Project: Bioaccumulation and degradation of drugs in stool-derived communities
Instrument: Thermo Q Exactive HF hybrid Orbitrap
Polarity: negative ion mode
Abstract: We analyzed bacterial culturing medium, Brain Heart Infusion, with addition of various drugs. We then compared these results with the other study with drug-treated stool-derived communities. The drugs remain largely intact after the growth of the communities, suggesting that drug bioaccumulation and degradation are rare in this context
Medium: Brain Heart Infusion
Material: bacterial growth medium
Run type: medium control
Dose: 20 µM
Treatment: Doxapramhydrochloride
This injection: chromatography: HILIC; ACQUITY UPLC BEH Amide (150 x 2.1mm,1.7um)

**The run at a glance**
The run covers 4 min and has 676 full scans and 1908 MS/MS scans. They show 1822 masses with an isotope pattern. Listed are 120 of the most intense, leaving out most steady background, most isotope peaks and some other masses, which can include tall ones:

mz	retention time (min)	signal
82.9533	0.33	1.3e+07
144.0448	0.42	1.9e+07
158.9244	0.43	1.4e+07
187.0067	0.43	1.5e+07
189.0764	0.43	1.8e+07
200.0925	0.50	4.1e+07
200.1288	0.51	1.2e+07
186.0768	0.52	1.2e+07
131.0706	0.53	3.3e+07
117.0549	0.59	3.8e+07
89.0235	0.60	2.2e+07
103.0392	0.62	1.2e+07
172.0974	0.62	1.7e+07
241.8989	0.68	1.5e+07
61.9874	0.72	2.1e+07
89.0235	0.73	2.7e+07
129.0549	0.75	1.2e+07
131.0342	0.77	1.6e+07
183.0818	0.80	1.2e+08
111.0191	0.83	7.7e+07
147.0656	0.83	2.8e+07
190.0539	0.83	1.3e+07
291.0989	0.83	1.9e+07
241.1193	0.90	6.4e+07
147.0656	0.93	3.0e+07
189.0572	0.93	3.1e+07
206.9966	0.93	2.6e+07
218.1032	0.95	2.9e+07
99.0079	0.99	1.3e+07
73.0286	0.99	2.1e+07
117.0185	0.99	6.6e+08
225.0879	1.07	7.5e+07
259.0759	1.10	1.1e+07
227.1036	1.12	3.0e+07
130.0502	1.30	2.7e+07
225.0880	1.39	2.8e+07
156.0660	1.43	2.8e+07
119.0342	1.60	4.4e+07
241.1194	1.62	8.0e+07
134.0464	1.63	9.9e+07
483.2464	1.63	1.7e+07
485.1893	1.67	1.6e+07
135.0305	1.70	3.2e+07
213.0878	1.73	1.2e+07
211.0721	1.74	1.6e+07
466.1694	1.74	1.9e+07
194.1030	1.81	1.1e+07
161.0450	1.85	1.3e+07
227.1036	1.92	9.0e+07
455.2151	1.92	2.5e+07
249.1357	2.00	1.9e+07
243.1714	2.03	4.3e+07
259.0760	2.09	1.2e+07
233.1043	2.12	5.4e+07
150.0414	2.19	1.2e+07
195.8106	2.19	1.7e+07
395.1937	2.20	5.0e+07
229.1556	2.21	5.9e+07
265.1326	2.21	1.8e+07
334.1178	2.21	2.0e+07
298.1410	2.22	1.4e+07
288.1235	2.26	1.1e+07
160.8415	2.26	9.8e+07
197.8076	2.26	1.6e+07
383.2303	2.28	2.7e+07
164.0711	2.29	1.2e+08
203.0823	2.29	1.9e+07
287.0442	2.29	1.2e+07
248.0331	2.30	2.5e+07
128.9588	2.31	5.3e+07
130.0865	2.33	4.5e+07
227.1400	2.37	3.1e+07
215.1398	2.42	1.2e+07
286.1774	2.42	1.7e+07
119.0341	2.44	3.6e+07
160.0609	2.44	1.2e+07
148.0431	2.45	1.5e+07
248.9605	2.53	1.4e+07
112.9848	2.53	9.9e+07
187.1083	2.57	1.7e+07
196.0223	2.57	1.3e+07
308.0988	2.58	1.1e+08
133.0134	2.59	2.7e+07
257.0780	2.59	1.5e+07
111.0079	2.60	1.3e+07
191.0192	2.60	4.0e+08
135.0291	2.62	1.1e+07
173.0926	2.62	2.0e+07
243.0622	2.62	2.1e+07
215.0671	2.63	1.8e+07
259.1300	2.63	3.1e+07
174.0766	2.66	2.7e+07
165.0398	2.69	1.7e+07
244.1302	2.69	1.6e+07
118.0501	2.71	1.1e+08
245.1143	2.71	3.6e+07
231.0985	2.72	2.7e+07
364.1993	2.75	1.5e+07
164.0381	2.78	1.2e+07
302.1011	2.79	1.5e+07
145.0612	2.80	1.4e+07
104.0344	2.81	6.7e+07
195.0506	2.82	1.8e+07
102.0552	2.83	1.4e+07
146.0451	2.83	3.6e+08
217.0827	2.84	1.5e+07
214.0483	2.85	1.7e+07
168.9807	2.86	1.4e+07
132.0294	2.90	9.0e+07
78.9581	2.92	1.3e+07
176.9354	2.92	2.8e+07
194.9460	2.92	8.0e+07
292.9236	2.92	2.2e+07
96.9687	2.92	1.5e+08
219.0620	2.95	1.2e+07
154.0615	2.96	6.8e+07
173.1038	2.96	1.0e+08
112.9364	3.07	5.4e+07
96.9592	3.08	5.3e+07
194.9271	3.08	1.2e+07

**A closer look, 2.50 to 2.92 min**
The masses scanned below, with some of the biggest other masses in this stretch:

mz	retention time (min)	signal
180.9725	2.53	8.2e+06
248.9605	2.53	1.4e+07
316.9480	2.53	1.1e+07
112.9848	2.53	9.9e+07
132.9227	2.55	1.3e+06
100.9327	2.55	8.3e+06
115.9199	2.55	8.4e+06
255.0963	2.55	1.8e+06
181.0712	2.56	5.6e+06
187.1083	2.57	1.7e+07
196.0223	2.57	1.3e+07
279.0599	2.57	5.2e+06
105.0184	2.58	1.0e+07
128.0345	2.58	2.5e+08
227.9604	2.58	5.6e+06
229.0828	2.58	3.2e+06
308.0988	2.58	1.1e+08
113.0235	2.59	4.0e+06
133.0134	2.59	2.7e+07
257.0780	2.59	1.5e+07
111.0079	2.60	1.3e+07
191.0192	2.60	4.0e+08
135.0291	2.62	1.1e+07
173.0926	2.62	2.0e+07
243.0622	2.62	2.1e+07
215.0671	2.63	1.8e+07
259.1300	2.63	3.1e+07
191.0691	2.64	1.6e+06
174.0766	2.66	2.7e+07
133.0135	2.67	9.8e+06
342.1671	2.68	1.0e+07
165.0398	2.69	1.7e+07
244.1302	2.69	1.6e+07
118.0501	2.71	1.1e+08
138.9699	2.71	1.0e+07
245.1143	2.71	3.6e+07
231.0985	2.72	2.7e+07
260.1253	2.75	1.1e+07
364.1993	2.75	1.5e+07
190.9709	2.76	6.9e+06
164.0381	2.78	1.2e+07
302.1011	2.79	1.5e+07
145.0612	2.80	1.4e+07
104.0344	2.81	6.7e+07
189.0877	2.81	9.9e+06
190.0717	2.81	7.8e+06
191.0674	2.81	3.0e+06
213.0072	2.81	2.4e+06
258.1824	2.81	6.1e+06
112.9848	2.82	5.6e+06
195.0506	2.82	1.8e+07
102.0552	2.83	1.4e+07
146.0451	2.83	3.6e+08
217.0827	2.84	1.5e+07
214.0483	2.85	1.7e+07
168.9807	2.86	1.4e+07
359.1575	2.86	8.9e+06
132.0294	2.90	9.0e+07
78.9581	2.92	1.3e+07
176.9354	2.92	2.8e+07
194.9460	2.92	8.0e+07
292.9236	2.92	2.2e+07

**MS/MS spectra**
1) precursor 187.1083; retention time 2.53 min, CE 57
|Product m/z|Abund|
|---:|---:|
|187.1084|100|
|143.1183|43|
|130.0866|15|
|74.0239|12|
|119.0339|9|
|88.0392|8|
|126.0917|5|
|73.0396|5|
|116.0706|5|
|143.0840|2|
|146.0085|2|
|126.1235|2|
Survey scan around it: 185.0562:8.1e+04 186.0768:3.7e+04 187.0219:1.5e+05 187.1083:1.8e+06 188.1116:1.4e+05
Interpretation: Ion C8H15N2O3-, likely [M-H]- of C8H16N2O3; structure open. Class: Carboxylic acids and derivatives.
Possible structures for C8H16N2O3 [M-H]- (probability):
Gly-Leu, CC(C)CC(NC(=O)CN)C(=O)O: 0.45
Ala-Val, CC(N)C(=O)NC(C(=O)O)C(C)C: 0.09
Gly-Ile, CCC(C)C(NC(=O)CN)C(=O)O: 0.06
none of these: 0.40
Annotated peaks:
m/z 73.0396 C2H5N2O-
m/z 74.0239 C2H4NO2-
m/z 88.0392 C3H6NO2-
m/z 116.0706 C5H10NO2-
m/z 126.0917 C7H12NO-
m/z 130.0866 C6H12NO2-
m/z 143.1183 C7H15N2O-
m/z 187.1084 C8H15N2O3- (precursor)

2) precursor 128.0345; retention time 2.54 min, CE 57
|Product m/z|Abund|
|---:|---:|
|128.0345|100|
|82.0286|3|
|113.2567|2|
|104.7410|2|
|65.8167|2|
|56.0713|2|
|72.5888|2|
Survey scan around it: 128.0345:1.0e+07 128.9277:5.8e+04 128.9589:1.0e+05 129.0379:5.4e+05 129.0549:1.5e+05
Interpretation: The ion is C5H6NO3-.

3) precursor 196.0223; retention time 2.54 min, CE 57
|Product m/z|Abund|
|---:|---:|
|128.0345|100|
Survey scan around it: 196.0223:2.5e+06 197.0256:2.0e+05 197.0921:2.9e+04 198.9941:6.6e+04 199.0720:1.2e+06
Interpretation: [M-H+HCOONa]- of C5H7NO3; best candidate, uncertain: Pyroglutamic acid, O=C1CCC(C(=O)O)N1. Another ion of the same compound would help confirm this.
Annotated peaks:
m/z 128.0345 C5H6NO3-

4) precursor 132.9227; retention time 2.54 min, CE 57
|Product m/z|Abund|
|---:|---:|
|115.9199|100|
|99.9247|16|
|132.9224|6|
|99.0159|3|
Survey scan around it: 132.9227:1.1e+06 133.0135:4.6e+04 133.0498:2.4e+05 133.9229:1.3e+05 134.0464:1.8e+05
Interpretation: Likely iron adduct ion: FeCHO4-. This scan alone may not settle the call.

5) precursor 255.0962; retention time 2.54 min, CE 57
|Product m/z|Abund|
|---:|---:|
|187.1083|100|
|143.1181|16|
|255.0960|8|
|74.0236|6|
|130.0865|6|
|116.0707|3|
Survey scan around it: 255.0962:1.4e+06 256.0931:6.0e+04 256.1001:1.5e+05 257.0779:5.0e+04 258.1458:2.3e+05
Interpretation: Comes out with scan 1, and together they fit one molecule, C8H16N2O3, as [M-H]- there and [M-H+HCOONa]- here. The ion is then C9H16N2NaO5-.
Annotated peaks:
m/z 74.0236 C2H4NO2-
m/z 130.0865 C6H12NO2-
m/z 143.1181 C7H15N2O-
m/z 187.1083 C8H15N2O3-
m/z 255.0960 C9H16N2NaO5- (precursor)

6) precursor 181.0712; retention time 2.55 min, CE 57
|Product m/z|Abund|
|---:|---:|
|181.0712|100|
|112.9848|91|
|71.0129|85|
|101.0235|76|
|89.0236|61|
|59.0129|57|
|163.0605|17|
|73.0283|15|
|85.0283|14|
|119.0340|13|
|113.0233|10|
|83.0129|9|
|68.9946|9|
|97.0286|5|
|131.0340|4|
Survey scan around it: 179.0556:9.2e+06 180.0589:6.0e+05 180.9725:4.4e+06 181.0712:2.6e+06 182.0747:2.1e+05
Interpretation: Likely Mannitol, OCC(O)C(O)C(O)C(O)CO or a close isomer (C6H14O6, [M-H]-). Class: Organooxygen compounds. The spectrum may be mixed.
Annotated peaks:
m/z 59.0129 C2H3O2-
m/z 71.0129 C3H3O2-
m/z 73.0283 C3H5O2-
m/z 83.0129 C4H3O2-
m/z 85.0283 C4H5O2-
m/z 89.0236 C3H5O3-
m/z 97.0286 C5H5O2-
m/z 101.0235 C4H5O3-
m/z 113.0233 C5H5O3-
m/z 119.0340 C4H7O4-
m/z 131.0340 C5H7O4-
m/z 163.0605 C6H11O5-
m/z 181.0712 C6H13O6- (precursor)

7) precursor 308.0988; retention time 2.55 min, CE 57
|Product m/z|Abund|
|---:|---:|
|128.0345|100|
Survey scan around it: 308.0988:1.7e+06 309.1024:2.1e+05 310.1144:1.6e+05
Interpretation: Best ion formula, uncertain: C11H18NO9-.
Possible structures for C11H19NO9 [M-H]- (probability):
NC(CCC(=O)OC1OC(CO)C(O)C(O)C1O)C(=O)O: 0.42
none of these: 0.58
Annotated peaks:
m/z 128.0345 C5H6NO3-

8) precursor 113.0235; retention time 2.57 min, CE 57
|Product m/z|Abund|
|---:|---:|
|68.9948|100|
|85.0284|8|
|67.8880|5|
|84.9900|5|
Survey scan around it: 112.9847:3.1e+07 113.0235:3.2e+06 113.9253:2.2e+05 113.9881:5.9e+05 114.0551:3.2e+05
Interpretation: The ion is C5H5O3-. May be an in-source fragment. Much of the strong signal is not assigned to this ion. The spectrum may be mixed.

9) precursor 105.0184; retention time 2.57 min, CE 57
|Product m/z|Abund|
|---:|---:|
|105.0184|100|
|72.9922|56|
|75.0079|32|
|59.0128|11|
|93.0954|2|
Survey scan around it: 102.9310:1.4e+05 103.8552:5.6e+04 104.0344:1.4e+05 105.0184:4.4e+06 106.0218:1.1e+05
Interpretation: Best ion formula, uncertain: C3H5O4-.
Annotated peaks:
m/z 59.0128 C2H3O2-
m/z 72.9922 C2HO3-
m/z 75.0079 C2H3O3-
m/z 105.0184 C3H5O4- (precursor)

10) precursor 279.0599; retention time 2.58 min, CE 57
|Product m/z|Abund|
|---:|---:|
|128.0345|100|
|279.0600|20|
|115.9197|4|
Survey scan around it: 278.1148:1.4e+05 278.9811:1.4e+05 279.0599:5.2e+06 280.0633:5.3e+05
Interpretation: Comes out with scan 3, and the two masses fit one molecule, C5H7NO3, as [M-H+HCOONa]- there and [2M+Na-2H]- here. From this scan alone: Tentatively PyroGlu-Glu, O=C(O)CCC(NC(=O)C1CCC(=O)N1)C(=O)O or a related isomer (C10H14N2O6, [M+Na-2H]-). Class: Carboxylic acids and derivatives. Another ion of the same compound would help confirm this.
Annotated peaks:
m/z 128.0345 C5H6NO3-
m/z 279.0600 C10H12N2NaO6- (precursor)

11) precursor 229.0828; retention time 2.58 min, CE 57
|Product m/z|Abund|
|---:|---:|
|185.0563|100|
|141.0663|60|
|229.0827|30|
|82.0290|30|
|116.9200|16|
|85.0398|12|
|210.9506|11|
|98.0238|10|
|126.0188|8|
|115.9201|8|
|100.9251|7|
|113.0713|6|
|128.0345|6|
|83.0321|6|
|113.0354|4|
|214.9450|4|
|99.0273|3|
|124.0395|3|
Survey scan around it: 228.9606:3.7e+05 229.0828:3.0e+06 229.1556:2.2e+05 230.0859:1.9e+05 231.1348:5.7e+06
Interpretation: Likely CC(O)C(NC(=O)C1CCC(=O)N1)C(=O)O or a close isomer (C9H14N2O5, [M-H]-). Class: Carboxylic acids and derivatives.
Annotated peaks:
m/z 82.0290 C4H4NO-
m/z 85.0398 C3H5N2O-
m/z 98.0238 C4H4NO2-
m/z 113.0354 C4H5N2O2-
m/z 113.0713 C5H9N2O-
m/z 126.0188 C5H4NO3-
m/z 128.0345 C5H6NO3-
m/z 141.0663 C6H9N2O2-
m/z 185.0563 C7H9N2O4-
m/z 229.0827 C9H13N2O5- (precursor)

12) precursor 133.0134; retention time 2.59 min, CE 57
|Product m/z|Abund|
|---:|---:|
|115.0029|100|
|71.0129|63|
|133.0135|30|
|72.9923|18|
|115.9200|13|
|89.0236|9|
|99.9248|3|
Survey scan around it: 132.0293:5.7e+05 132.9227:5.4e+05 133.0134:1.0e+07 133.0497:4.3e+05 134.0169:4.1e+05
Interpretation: The ion is C4H5O5-.
Annotated peaks:
m/z 71.0129 C3H3O2-
m/z 72.9923 C2HO3-
m/z 89.0236 C3H5O3-
m/z 115.0029 C4H3O4-
m/z 133.0135 C4H5O5- (precursor)

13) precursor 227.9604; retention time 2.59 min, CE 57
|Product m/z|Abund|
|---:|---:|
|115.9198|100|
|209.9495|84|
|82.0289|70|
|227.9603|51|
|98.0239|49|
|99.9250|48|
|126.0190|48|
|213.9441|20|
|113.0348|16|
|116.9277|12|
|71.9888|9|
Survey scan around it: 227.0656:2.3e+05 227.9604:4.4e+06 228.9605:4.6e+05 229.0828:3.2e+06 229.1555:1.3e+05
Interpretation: Likely inorganic or metal-containing ion.

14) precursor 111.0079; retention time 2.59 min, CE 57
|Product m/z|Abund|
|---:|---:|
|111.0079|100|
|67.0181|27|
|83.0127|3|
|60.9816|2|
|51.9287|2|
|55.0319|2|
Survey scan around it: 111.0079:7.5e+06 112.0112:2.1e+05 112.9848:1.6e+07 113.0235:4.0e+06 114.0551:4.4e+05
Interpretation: Best ion formula, uncertain: C5H3O3-.
Possible structures for C5H4O3 [M-H]- (probability):
2-Furoic acid, O=C(O)c1ccco1: 0.17
Itaconic anhydride, C=C1CC(=O)OC1=O: 0.04
4-hydroxycyclopent-4-ene-1,3-dione, O=C1C=C(O)C(=O)C1: 0.04
3-Furoic acid, O=C(O)c1ccoc1: 0.03
none of these: 0.72
Annotated peaks:
m/z 67.0181 C4H3O-
m/z 83.0127 C4H3O2-
m/z 111.0079 C5H3O3- (precursor)

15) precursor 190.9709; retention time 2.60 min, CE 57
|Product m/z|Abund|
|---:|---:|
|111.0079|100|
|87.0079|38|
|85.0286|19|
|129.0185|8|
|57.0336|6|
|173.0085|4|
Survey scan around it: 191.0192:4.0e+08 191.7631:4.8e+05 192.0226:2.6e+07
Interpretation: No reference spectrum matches. No confident formula. The spectrum may be mixed.

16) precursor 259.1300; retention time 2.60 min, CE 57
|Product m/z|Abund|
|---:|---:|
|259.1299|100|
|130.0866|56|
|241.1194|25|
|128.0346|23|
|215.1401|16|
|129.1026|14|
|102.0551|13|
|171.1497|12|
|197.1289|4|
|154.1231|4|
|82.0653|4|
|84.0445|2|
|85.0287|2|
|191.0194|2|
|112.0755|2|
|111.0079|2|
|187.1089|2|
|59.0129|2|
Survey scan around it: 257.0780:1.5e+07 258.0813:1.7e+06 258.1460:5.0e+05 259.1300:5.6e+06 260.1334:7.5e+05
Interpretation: Tentatively Leu-Glu, CC(C)CC(N)C(=O)NC(CCC(=O)O)C(=O)O or a related isomer (C11H20N2O5, [M-H]-).
Possible structures for C11H20N2O5 [M-H]- (probability):
Leu-Glu, CC(C)CC(N)C(=O)NC(CCC(=O)O)C(=O)O: 0.10
Isoleucylglutamate, CCC(C)C(N)C(=O)NC(CCC(=O)O)C(=O)O: 0.07
none of these: 0.83
Annotated peaks:
m/z 82.0653 C5H8N-
m/z 84.0445 C4H6NO-
m/z 102.0551 C4H8NO2-
m/z 128.0346 C5H6NO3-
m/z 129.1026 C6H13N2O-
m/z 130.0866 C6H12NO2-
m/z 154.1231 C9H16NO-
m/z 171.1497 C9H19N2O-
m/z 197.1289 C10H17N2O2-
m/z 215.1401 C10H19N2O3-
m/z 241.1194 C11H17N2O4-
m/z 259.1299 C11H19N2O5- (precursor)

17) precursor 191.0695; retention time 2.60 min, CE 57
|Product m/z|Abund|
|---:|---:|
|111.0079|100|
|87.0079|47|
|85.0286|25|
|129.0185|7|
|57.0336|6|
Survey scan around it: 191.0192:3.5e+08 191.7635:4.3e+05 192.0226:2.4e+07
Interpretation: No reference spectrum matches. Ranked ion formulas (unconfirmed): C11H11O3- 0.65. Top candidate: [M-H]- of C11H12O3. If C11H11O3-: assigned product ions: 111.0079 C5H3O3-, 87.0079 C3H3O3-, 85.0286 C4H5O2-, 57.0336 C3H5O-. The spectrum may be mixed.

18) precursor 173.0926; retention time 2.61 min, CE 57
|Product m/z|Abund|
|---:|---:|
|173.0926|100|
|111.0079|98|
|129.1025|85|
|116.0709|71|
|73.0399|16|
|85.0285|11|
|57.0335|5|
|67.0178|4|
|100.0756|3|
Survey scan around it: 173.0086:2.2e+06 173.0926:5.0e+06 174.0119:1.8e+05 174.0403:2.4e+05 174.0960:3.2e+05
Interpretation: Tentatively Gly-Val, CC(C)C(NC(=O)CN)C(=O)O or a related isomer (C7H14N2O3, [M-H]-).
Annotated peaks:
m/z 57.0335 C3H5O-
m/z 73.0399 C2H5N2O-
m/z 85.0285 C4H5O2-
m/z 116.0709 C5H10NO2-
m/z 129.1025 C6H13N2O-
m/z 173.0926 C7H13N2O3- (precursor)

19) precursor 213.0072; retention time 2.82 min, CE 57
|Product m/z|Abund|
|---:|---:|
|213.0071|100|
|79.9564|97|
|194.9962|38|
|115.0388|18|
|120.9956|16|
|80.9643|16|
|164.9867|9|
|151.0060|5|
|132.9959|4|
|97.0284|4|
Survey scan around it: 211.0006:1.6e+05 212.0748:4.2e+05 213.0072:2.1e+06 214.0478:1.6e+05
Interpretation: Ion C5H9O7S-, likely [M-H]- of C5H10O7S; structure open.
Possible structures for C5H10O7S [M-H]- (probability):
O=C(O)C(CO)(CO)CS(=O)(=O)O (in silico): 0.09
O=C(O)CC(CO)(CO)S(=O)(=O)O (in silico): 0.04
2,3,5-trihydroxyoxane-4-sulfonic acid, O=S(=O)(O)C1C(O)COC(O)C1O: 0.03
O=C(O)C(C(CO)CO)S(=O)(=O)O (in silico): 0.03
none of these: 0.81
Annotated peaks:
m/z 80.9643 HO3S-
m/z 115.0388 C5H7O3-
m/z 120.9956 C3H5O3S-
m/z 132.9959 C4H5O3S-
m/z 151.0060 C4H7O4S-
m/z 164.9867 C4H5O5S-
m/z 194.9962 C5H7O6S-
m/z 213.0071 C5H9O7S- (precursor)

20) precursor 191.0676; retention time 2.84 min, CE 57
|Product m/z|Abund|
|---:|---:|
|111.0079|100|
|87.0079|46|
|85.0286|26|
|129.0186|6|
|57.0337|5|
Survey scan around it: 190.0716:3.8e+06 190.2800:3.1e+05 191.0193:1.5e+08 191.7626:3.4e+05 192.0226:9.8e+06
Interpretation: Best ion formula, uncertain: C6H11N2O5-. The spectrum may be mixed.
Annotated peaks:
m/z 57.0337 C3H5O-
m/z 85.0286 C4H5O2-
m/z 87.0079 C3H3O3-
m/z 111.0079 C5H3O3-
m/z 129.0186 C5H5O4-

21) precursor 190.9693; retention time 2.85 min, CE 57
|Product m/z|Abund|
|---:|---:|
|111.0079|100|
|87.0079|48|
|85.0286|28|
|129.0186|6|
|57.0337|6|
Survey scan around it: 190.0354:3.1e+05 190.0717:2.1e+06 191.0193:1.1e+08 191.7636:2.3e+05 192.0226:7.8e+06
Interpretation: Best ion formula, uncertain: C2H7O6S2-. Another ion of the same compound would help confirm this. Much of the strong signal is not assigned to this ion. The spectrum may be mixed.

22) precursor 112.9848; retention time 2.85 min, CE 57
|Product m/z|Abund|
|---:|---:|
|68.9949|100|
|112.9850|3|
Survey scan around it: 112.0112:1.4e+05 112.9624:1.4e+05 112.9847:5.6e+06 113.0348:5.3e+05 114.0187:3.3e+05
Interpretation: Ion C2F3O2-, likely [M-H]- of C2HF3O2; structure open. This scan alone may not settle the call.
Possible structures for C2HF3O2 [M-H]- (probability):
Trifluoroacetic acid, O=C(O)C(F)(F)F: 0.43
2,2-difluoro-2-hydroxyacetyl fluoride, O=C(F)C(O)(F)F: 0.04
none of these: 0.53
Annotated peaks:
m/z 68.9949 CF3-
m/z 112.9850 C2F3O2- (precursor)

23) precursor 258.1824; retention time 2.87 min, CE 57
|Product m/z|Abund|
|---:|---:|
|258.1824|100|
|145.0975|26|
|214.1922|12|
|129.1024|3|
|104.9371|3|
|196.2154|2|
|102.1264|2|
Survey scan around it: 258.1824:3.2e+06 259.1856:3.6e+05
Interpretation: Ion C12H24N3O3-, likely [M-H]- of C12H25N3O3; structure open.
Possible structures for C12H25N3O3 [M-H]- (probability):
isoleucyl-lysine, CCC(C)C(N)C(=O)NC(CCCCN)C(=O)O: 0.19
leucyllysine, CC(C)CC(N)C(=O)NC(CCCCN)C(=O)O: 0.12
2-amino-6-(6-aminohexanoylamino)hexanoic acid, NCCCCCC(=O)NCCCCC(N)C(=O)O: 0.04
none of these: 0.65
Annotated peaks:
m/z 129.1024 C6H13N2O-
m/z 145.0975 C6H13N2O2-
m/z 214.1922 C11H24N3O-
m/z 258.1824 C12H24N3O3- (precursor)

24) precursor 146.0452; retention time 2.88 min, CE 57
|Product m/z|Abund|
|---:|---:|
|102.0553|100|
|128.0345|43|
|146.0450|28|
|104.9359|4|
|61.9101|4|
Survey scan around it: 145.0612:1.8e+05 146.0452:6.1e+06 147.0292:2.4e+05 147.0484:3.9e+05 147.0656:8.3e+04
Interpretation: The ion is C5H8NO4-. May be an in-source fragment.
Annotated peaks:
m/z 102.0553 C4H8NO2-
m/z 128.0345 C5H6NO3-
m/z 146.0450 C5H8NO4- (precursor)

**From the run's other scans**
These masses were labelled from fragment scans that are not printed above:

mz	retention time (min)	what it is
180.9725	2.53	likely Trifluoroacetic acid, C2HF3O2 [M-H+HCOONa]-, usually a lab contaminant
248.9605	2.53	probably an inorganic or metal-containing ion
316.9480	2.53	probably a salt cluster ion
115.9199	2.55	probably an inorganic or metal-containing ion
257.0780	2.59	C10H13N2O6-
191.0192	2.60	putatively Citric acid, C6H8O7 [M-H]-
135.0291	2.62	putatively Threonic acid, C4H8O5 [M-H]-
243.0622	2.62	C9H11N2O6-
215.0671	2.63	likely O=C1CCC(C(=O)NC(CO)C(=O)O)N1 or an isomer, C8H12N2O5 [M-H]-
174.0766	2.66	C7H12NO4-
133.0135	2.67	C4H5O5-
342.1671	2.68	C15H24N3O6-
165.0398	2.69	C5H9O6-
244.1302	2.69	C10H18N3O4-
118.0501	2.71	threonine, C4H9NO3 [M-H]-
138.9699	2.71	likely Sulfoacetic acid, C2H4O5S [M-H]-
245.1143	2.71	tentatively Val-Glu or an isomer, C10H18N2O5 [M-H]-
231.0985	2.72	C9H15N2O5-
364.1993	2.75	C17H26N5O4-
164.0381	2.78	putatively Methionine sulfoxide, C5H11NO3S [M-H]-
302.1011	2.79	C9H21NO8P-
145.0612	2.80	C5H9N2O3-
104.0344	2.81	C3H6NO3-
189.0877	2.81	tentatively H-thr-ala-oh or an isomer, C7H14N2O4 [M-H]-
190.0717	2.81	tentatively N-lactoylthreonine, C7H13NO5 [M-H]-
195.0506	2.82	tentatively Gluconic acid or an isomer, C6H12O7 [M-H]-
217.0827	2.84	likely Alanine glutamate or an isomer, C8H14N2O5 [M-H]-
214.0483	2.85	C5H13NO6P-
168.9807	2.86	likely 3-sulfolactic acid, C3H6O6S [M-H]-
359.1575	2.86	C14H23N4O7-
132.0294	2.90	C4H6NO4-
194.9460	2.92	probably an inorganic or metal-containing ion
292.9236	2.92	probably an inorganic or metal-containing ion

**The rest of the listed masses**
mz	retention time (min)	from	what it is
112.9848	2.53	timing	probably [M-H]- of the molecule that gives 180.9725 (likely Trifluoroacetic acid), usually a lab contaminant
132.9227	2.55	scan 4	probably an iron adduct ion
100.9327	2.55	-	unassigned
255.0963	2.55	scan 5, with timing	probably [M-H+HCOONa]- of the molecule that gives 187.1083 (C8H16N2O3)
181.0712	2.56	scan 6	likely Mannitol or an isomer, C6H14O6 [M-H]- (the spectrum may be mixed)
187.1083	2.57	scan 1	probably C8H16N2O3 [M-H]-
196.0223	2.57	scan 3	tentatively Pyroglutamic acid, C5H7NO3 [M-H+HCOONa]-
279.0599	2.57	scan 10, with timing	tentatively PyroGlu-Glu or an isomer, C10H14N2O6 [M+Na-2H]-, though it may just be [2M+Na-2H]- of the molecule that gives 196.0223 (tentatively Pyroglutamic acid)
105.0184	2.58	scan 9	tentatively C3H5O4-
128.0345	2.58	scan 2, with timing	probably [M-H]- of the molecule that gives 196.0223 (tentatively Pyroglutamic acid)
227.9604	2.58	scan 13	probably an inorganic or metal-containing ion
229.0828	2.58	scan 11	likely CC(O)C(NC(=O)C1CCC(=O)N1)C(=O)O or an isomer, C9H14N2O5 [M-H]-
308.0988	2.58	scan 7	tentatively C11H18NO9-
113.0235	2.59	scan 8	probably C5H5O3- (the spectrum may be mixed)
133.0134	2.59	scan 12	C4H5O5-
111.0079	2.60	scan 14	tentatively C5H3O3-
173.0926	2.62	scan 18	tentatively Gly-Val or an isomer, C7H14N2O3 [M-H]-
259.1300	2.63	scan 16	tentatively Leu-Glu or an isomer, C11H20N2O5 [M-H]-
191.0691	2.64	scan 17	unassigned
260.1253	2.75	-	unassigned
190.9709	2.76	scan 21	tentatively C2H7O6S2- (the spectrum may be mixed)
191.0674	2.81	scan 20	tentatively C6H11N2O5- (the spectrum may be mixed)
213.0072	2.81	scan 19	probably C5H10O7S [M-H]-
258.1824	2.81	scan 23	probably C12H25N3O3 [M-H]-
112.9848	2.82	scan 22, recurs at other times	probably C2HF3O2 [M-H]- (perhaps background, or a peak's tail)
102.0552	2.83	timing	probably an in-source fragment of the molecule that gives 146.0451 (C5H8NO4-)
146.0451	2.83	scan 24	C5H8NO4-
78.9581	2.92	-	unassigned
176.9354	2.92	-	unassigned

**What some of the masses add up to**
- At 2.53 min, 2 masses probably come from one molecule, likely Trifluoroacetic acid (C2HF3O2), usually a lab contaminant: 180.9725 [M-H+HCOONa]- and 112.9848 [M-H]-.
- At 2.57 min, 2 masses probably come from one molecule, tentatively Pyroglutamic acid (C5H7NO3): 196.0223 [M-H+HCOONa]- and 128.0345 [M-H]-.
- At 2.57 min, 2 masses probably come from one molecule, C8H16N2O3: 187.1083 [M-H]- and 255.0963 [M-H+HCOONa]-.